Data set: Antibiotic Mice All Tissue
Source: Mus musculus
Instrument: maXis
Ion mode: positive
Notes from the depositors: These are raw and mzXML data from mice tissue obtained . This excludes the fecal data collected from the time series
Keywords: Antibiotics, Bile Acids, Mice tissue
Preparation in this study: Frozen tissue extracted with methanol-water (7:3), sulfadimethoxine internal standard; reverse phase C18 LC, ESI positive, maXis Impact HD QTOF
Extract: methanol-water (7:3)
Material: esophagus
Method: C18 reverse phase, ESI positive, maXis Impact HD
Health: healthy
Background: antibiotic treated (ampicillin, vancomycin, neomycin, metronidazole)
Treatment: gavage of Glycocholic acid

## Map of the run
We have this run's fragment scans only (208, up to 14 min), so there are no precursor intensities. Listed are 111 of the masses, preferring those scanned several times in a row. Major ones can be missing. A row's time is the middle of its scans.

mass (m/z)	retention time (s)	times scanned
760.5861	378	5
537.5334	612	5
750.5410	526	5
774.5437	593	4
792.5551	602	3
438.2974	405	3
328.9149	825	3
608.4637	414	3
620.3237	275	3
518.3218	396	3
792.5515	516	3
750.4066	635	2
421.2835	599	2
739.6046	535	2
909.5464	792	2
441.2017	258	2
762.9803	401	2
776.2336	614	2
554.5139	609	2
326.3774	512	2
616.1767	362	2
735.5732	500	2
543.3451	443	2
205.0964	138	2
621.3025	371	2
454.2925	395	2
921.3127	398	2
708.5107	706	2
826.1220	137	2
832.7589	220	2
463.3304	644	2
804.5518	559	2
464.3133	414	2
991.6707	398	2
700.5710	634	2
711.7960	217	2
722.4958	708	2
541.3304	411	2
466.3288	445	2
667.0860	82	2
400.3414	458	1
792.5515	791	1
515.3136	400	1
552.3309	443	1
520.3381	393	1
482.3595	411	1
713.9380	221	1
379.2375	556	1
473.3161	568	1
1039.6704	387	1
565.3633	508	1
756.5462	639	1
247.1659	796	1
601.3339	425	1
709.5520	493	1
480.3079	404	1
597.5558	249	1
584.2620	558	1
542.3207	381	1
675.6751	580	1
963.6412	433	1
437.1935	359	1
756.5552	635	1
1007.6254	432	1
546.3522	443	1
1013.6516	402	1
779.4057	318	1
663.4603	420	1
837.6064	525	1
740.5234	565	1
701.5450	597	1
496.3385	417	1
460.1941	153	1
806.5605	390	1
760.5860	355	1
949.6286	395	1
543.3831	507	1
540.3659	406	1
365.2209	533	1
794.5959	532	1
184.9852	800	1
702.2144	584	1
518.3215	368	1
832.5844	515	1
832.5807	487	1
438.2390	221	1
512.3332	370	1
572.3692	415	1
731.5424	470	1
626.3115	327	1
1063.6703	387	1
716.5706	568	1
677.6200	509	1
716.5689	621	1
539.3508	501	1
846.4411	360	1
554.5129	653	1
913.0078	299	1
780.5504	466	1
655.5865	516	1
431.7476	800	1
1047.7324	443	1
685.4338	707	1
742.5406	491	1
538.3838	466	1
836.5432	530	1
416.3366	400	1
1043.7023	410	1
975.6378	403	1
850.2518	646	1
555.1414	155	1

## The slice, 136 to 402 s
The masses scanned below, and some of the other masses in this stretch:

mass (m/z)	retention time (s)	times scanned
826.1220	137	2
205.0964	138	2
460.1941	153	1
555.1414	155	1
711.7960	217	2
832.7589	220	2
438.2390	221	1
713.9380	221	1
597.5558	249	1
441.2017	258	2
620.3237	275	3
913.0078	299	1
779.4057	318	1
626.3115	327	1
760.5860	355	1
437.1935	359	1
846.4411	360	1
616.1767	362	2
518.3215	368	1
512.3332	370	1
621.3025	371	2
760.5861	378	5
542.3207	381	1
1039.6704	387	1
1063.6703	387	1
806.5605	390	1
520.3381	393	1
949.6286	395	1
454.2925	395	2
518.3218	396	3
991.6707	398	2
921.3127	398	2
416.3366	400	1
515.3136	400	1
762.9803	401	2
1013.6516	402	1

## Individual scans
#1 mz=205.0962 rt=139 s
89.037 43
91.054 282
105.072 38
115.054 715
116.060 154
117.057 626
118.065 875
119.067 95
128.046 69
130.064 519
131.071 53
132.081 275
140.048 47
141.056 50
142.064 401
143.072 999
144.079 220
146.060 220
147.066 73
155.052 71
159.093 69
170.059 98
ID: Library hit: Tryptophan; C11H12N2O2; [M+H]+; NC(Cc1c[nH]c2ccccc12)C(=O)O.
Annotated peaks:
m/z 89.037 C7H5+
m/z 91.054 C7H7+
m/z 115.054 C9H7+
m/z 117.057 C8H7N+•
m/z 118.065 C8H8N+ from *c1c[nH]c2ccccc12
m/z 130.064 C9H8N+ indolylmethyl (quinolinium)
m/z 132.081 C9H10N+ from *Cc1c[nH]c2ccccc12
m/z 140.048 C10H6N+
m/z 142.064 C10H8N+
m/z 143.072 C10H9N+•
m/z 144.079 C10H10N+
m/z 146.060 C9H8NO+
m/z 170.059 C11H8NO+

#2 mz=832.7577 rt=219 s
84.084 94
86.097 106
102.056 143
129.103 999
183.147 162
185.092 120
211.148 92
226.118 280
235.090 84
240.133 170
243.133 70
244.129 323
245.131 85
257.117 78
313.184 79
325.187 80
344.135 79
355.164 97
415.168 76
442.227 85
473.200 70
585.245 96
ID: By mass alone: 129.103 C6H13N2O+, 102.056 C4H8NO2+, 86.097 C5H12N+. No formula scored well. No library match.

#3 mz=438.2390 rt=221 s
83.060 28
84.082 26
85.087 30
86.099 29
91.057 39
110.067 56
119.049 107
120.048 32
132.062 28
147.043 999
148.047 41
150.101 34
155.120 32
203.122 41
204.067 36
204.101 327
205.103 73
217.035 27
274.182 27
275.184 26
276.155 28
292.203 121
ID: Likely Dicoumaroyl Spermidine, O=C(C=Cc1ccc(O)cc1)NCCCCNCCCNC(=O)C=Cc1ccc(O)cc1 (C25H31N3O4, [M+H]+).
Chance of each structure for C25H31N3O4 [M+H]+:
Dicoumaroyl Spermidine, O=C(C=Cc1ccc(O)cc1)NCCCCNCCCNC(=O)C=Cc1ccc(O)cc1 0.74
O=C1CC(c2ccc(O)cc2)NCCCN(C(=O)C=Cc2ccc(O)cc2)CCCCN1 0.07
other 0.19
Annotated peaks:
m/z 119.049 C8H7O+ from *C=Cc1ccc(O)cc1
m/z 147.043 C9H7O2+ coumaroyl acylium
m/z 204.101 C12H14NO2+ from *CCCNC(=O)C=Cc1ccc(O)cc1

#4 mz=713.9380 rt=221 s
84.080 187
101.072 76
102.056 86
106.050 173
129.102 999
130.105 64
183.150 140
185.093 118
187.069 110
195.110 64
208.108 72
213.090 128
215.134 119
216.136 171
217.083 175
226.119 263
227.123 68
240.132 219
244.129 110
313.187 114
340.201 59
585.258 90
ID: By mass alone: 106.050 C3H8NO3+, 84.080 C5H10N+. Possible markers: 84.080 (lysine or pipecolate immonium). No formula scored well. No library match.

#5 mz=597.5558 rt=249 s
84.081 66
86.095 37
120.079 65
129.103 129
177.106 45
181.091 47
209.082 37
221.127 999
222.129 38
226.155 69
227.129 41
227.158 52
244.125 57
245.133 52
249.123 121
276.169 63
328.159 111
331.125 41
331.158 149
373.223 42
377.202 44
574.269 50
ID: By mass alone: 84.081 C5H10N+. Formula candidates: C36H73N2O4+ 0.31. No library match.

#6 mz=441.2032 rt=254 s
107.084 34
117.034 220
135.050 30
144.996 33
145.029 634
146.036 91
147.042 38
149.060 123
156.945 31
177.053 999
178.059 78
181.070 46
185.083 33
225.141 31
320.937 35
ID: Formula C24H28N2O6, ion [M+H]+. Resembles Diferuloyl putrescine (COc1cc(C=CC(=O)NCCCCNC(=O)C=Cc2ccc(O)c(OC)c2)ccc1O) but not peak for peak; possibly an isomer.
Annotated peaks:
m/z 117.034 C8H5O+
m/z 145.029 C9H5O2+
m/z 149.060 C9H9O2+
m/z 177.053 C10H9O3+

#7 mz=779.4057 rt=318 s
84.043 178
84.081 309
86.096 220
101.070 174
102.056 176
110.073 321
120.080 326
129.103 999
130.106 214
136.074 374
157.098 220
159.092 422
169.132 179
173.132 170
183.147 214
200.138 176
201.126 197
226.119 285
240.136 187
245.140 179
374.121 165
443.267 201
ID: By mass alone: 173.132 C13H17+, 129.103 C6H13N2O+, 101.070 C4H9N2O+, 86.096 C5H12N+, 84.081 C5H10N+. Possible markers: 86.096 (leucine or isoleucine immonium), 84.081 (lysine or pipecolate immonium). No formula scored well. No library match.

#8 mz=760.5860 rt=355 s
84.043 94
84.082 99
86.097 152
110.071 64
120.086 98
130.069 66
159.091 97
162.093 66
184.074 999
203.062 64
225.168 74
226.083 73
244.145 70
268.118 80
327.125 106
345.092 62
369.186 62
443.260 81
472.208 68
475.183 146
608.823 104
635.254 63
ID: Level 3: PC 34:1 | C42H82NO8P | [M+H]+. Sum composition; the individual chains are not resolved.
Annotated peaks:
m/z 84.043 C4H6NO+
m/z 86.097 C5H12N+
m/z 226.083 C7H17NO5P+
m/z 268.118 C13H18NO5+

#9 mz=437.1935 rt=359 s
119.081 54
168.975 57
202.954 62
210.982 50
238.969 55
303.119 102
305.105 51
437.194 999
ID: Best ion formula, uncertain: C24H30NaO6+. This scan alone may not settle the call.

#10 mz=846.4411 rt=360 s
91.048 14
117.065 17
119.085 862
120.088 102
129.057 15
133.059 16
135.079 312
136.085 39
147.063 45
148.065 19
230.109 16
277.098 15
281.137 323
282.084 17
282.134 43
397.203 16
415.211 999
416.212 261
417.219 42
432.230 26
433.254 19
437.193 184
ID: Best ion formula, uncertain: C48H64NO12+. This ion alone may not settle the call.
Annotated peaks:
m/z 119.085 C9H11+
m/z 135.079 C9H11O+
m/z 281.137 C15H21O5+
m/z 282.134 C14H20NO5+
m/z 415.211 C24H31O6+
m/z 417.219 C31H29O+
m/z 437.193 C26H29O6+

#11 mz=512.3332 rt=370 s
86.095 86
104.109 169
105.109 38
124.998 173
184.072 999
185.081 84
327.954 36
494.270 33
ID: Tentatively the lipid LPC 16:0;O (C24H50NO8P, [M+H]+). This scan alone may not settle the call.
Annotated peaks:
m/z 86.095 C5H12N+
m/z 185.081 C9H13O4+

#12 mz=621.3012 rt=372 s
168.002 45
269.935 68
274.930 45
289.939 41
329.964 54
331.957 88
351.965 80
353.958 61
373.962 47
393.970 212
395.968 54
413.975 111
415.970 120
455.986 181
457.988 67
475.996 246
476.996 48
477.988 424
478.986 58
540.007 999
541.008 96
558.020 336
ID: Ion formula C29H50O12P+; adduct and structure open. This scan alone may not settle the call. Some main peaks are unassigned, so the spectrum may be mixed.

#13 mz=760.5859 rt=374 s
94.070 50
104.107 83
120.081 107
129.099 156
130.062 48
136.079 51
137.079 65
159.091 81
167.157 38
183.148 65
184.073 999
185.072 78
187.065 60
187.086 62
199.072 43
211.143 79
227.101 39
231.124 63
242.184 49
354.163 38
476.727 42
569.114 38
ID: phosphatidylcholine; PC 34:1; C42H82NO8P; [M+H]+. Sum composition; the individual chains are not resolved.
Annotated peaks:
m/z 104.107 C5H14NO+
m/z 120.081 C8H10N+
m/z 199.072 C6H16O5P+

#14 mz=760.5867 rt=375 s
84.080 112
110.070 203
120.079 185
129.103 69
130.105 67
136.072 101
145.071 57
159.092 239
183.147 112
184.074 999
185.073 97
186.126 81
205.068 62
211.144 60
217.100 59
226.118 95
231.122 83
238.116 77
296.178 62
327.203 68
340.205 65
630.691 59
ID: Level 3: PC 34:1 | C42H82NO8P | [M+H]+. Only the total of carbons and double bonds is known.
Annotated peaks:
m/z 84.080 C5H10N+
m/z 211.144 C9H24O3P+
m/z 226.118 C8H21NO4P+
m/z 231.122 C11H19O5+

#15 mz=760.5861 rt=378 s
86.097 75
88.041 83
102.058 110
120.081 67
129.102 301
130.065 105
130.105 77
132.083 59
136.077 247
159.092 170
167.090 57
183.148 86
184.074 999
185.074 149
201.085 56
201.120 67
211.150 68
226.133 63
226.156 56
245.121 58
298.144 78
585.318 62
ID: Lipid: PC 34:1 (C42H82NO8P, [M+H]+). Sum composition; the individual chains are not resolved.
Annotated peaks:
m/z 86.097 C5H12N+
m/z 120.081 C8H10N+
m/z 130.065 C9H8N+
m/z 167.090 C6H15O5+
m/z 226.156 C9H25NO3P+
m/z 298.144 C18H20NO3+

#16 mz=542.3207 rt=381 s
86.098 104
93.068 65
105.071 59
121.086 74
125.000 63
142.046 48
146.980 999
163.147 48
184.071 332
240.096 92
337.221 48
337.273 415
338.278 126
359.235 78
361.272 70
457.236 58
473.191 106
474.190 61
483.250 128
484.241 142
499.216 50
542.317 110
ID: Best ion formula, uncertain: C26H50NNaO7P+.

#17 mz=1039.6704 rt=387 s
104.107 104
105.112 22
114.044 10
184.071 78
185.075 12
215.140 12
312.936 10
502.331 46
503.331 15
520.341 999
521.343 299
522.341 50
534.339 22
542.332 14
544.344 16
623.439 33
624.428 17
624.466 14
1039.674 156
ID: Best ion formula, uncertain: C52H101N2O14P2+. This scan alone may not settle the call. Some main peaks are unassigned, so the spectrum may be mixed.

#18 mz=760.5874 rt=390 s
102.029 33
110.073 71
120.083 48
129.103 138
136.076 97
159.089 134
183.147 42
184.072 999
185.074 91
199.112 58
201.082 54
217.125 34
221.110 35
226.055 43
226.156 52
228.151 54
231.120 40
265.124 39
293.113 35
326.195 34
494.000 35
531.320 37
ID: Fragments are those of a phosphatidylcholine. Mass fits PC 34:1, C42H82NO8P, as [M+H]+.
Annotated peaks:
m/z 136.076 C8H10NO+
m/z 199.112 C14H15O+
m/z 226.156 C9H25NO3P+

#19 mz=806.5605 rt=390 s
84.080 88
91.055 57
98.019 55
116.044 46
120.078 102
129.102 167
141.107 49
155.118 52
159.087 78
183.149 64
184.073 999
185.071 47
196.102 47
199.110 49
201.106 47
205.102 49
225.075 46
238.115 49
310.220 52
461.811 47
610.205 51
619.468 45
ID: By mass alone: 91.055 C7H7+, 84.080 C5H10N+. No formula scored well. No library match.

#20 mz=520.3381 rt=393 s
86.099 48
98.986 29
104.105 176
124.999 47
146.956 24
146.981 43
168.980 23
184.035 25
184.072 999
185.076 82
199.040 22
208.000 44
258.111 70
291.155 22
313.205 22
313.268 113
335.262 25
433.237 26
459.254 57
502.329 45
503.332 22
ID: Tentatively the lipid LPC 18:2 (C26H50NO7P, [M+H]+).
Annotated peaks:
m/z 124.999 C2H6O4P+
m/z 208.000 C5H7NO6P+
m/z 502.329 C26H49NO6P+

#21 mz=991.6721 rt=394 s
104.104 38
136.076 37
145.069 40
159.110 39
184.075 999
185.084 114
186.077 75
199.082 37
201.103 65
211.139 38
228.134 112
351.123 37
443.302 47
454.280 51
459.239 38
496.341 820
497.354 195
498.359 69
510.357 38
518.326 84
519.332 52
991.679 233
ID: Ion formula C48H101N2O14P2+; adduct and structure open. Likely class: Glycerophospholipids.
Annotated peaks:
m/z 228.134 C8H23NO4P+
m/z 991.679 C48H101N2O14P2+ (precursor)

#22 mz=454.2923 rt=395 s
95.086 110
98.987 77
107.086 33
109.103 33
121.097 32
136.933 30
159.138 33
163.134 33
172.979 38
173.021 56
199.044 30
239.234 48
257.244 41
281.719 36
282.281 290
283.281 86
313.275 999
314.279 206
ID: Lipid: LPE 16:0 (C21H44NO7P, [M+H]+). Branching and the place of the chain on the backbone are not determined.
Annotated peaks:
m/z 95.086 C7H11+
m/z 173.021 C3H10O6P+
m/z 313.275 C19H37O3+

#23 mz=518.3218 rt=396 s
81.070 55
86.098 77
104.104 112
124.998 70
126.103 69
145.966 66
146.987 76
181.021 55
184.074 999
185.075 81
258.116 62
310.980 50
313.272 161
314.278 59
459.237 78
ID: Ion formula C24H50NNaO7P+; adduct and structure open.
Annotated peaks:
m/z 81.070 C6H9+
m/z 313.272 C19H37O3+

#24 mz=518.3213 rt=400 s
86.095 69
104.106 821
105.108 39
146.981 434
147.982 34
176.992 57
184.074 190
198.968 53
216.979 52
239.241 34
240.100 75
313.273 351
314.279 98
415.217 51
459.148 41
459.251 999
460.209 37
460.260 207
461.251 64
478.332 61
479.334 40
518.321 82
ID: Tentatively the lipid LPC 16:0 (C24H50NO7P, [M+Na]+).
Annotated peaks:
m/z 86.095 C5H12N+
m/z 104.106 C5H14NO+
m/z 146.981 C2H5NaO4P+
m/z 176.992 C3H7NaO5P+
m/z 313.273 C19H37O3+
m/z 518.321 C24H50NNaO7P+ (precursor)

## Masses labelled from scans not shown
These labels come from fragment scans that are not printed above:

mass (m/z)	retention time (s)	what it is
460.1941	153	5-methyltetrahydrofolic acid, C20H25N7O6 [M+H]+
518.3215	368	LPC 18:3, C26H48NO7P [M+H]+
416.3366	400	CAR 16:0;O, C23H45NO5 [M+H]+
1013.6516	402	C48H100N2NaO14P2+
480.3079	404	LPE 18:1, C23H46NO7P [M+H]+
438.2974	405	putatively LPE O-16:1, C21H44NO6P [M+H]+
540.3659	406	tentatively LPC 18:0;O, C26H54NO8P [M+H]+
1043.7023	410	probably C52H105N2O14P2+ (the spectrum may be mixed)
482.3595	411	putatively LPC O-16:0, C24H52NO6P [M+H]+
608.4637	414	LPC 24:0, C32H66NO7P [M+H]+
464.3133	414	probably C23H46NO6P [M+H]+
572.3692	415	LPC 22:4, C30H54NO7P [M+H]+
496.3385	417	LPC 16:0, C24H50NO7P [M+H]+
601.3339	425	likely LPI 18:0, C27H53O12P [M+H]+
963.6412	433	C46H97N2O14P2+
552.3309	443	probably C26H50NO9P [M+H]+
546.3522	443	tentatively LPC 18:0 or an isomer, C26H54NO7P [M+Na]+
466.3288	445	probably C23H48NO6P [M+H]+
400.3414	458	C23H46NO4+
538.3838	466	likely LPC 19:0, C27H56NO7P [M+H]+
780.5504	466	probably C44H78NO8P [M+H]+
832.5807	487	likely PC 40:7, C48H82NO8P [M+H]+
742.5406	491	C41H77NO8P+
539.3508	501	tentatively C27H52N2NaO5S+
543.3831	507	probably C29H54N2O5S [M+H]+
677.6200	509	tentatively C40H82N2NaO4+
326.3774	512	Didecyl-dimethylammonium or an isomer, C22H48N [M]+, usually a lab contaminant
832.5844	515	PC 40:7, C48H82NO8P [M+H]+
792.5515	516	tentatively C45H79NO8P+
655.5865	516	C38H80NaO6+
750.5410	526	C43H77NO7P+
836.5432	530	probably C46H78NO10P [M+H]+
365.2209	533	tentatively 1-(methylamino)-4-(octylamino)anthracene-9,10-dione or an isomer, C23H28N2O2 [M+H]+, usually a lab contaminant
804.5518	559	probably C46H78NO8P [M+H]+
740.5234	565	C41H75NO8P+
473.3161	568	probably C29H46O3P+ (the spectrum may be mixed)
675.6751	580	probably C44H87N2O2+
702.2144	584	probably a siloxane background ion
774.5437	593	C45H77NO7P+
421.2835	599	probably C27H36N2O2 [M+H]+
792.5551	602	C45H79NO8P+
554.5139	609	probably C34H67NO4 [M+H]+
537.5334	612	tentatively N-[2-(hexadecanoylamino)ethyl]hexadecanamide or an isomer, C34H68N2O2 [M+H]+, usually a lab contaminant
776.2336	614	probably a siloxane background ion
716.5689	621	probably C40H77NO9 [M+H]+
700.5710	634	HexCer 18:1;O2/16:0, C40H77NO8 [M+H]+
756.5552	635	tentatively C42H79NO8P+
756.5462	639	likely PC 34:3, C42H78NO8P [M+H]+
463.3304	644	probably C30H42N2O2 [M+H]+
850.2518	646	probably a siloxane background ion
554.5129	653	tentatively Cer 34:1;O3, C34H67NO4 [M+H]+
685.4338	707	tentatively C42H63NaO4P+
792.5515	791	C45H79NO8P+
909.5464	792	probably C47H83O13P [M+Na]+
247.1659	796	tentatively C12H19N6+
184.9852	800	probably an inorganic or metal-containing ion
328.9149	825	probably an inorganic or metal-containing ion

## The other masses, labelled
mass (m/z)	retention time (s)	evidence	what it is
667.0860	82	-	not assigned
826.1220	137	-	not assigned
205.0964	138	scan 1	putatively Tryptophan, C11H12N2O2 [M+H]+
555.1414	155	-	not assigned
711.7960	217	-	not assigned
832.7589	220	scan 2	not assigned
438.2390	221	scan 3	likely Dicoumaroyl Spermidine, C25H31N3O4 [M+H]+
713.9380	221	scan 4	not assigned
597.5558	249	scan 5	not assigned
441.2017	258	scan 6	tentatively Diferuloyl putrescine or an isomer, C24H28N2O6 [M+H]+
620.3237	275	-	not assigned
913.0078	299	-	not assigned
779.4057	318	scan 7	not assigned
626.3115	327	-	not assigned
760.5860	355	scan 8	PC 34:1, C42H82NO8P [M+H]+
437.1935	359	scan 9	tentatively C24H30NaO6+
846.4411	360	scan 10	tentatively C48H64NO12+
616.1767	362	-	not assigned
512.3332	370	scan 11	tentatively LPC 16:0;O, C24H50NO8P [M+H]+
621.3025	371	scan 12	probably C29H50O12P+ (the spectrum may be mixed)
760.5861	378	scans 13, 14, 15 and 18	PC 34:1, C42H82NO8P [M+H]+
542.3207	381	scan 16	tentatively C26H50NNaO7P+
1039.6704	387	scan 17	tentatively C52H101N2O14P2+ (the spectrum may be mixed)
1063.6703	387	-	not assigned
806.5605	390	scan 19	not assigned
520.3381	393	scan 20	tentatively LPC 18:2, C26H50NO7P [M+H]+
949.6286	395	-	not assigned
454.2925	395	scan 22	LPE 16:0, C21H44NO7P [M+H]+
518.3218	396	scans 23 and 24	tentatively LPC 16:0, C24H50NO7P [M+Na]+
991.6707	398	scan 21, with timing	probably [2M+H]+ of the molecule that gives 518.3218 (tentatively LPC 16:0)
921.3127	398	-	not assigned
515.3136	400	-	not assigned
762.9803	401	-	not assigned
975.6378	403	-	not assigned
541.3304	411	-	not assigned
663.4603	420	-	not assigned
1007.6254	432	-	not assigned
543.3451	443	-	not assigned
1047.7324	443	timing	probably [2M+H]+ of the molecule that gives 546.3522 (tentatively LPC 18:0 or an isomer)
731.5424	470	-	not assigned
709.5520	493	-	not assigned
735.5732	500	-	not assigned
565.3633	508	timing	probably [M+Na]+ of the molecule that gives 543.3831 (C29H54N2O5S)
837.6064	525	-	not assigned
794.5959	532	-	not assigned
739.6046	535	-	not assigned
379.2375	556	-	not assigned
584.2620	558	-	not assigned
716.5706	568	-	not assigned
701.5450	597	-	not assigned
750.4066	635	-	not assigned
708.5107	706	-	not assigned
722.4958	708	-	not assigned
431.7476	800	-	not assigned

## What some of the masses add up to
- At 396 s, 2 masses probably come from one molecule, tentatively LPC 16:0 (C24H50NO7P): 518.3218 [M+Na]+ and 991.6707 [2M+H]+.
- At 443 s, 2 masses probably come from one molecule, tentatively LPC 18:0 or an isomer (C26H54NO7P): 546.3522 [M+Na]+ and 1047.7324 [2M+H]+.
- At 507 s, 2 masses probably come from one molecule, C29H54N2O5S: 543.3831 [M+H]+ and 565.3633 [M+Na]+.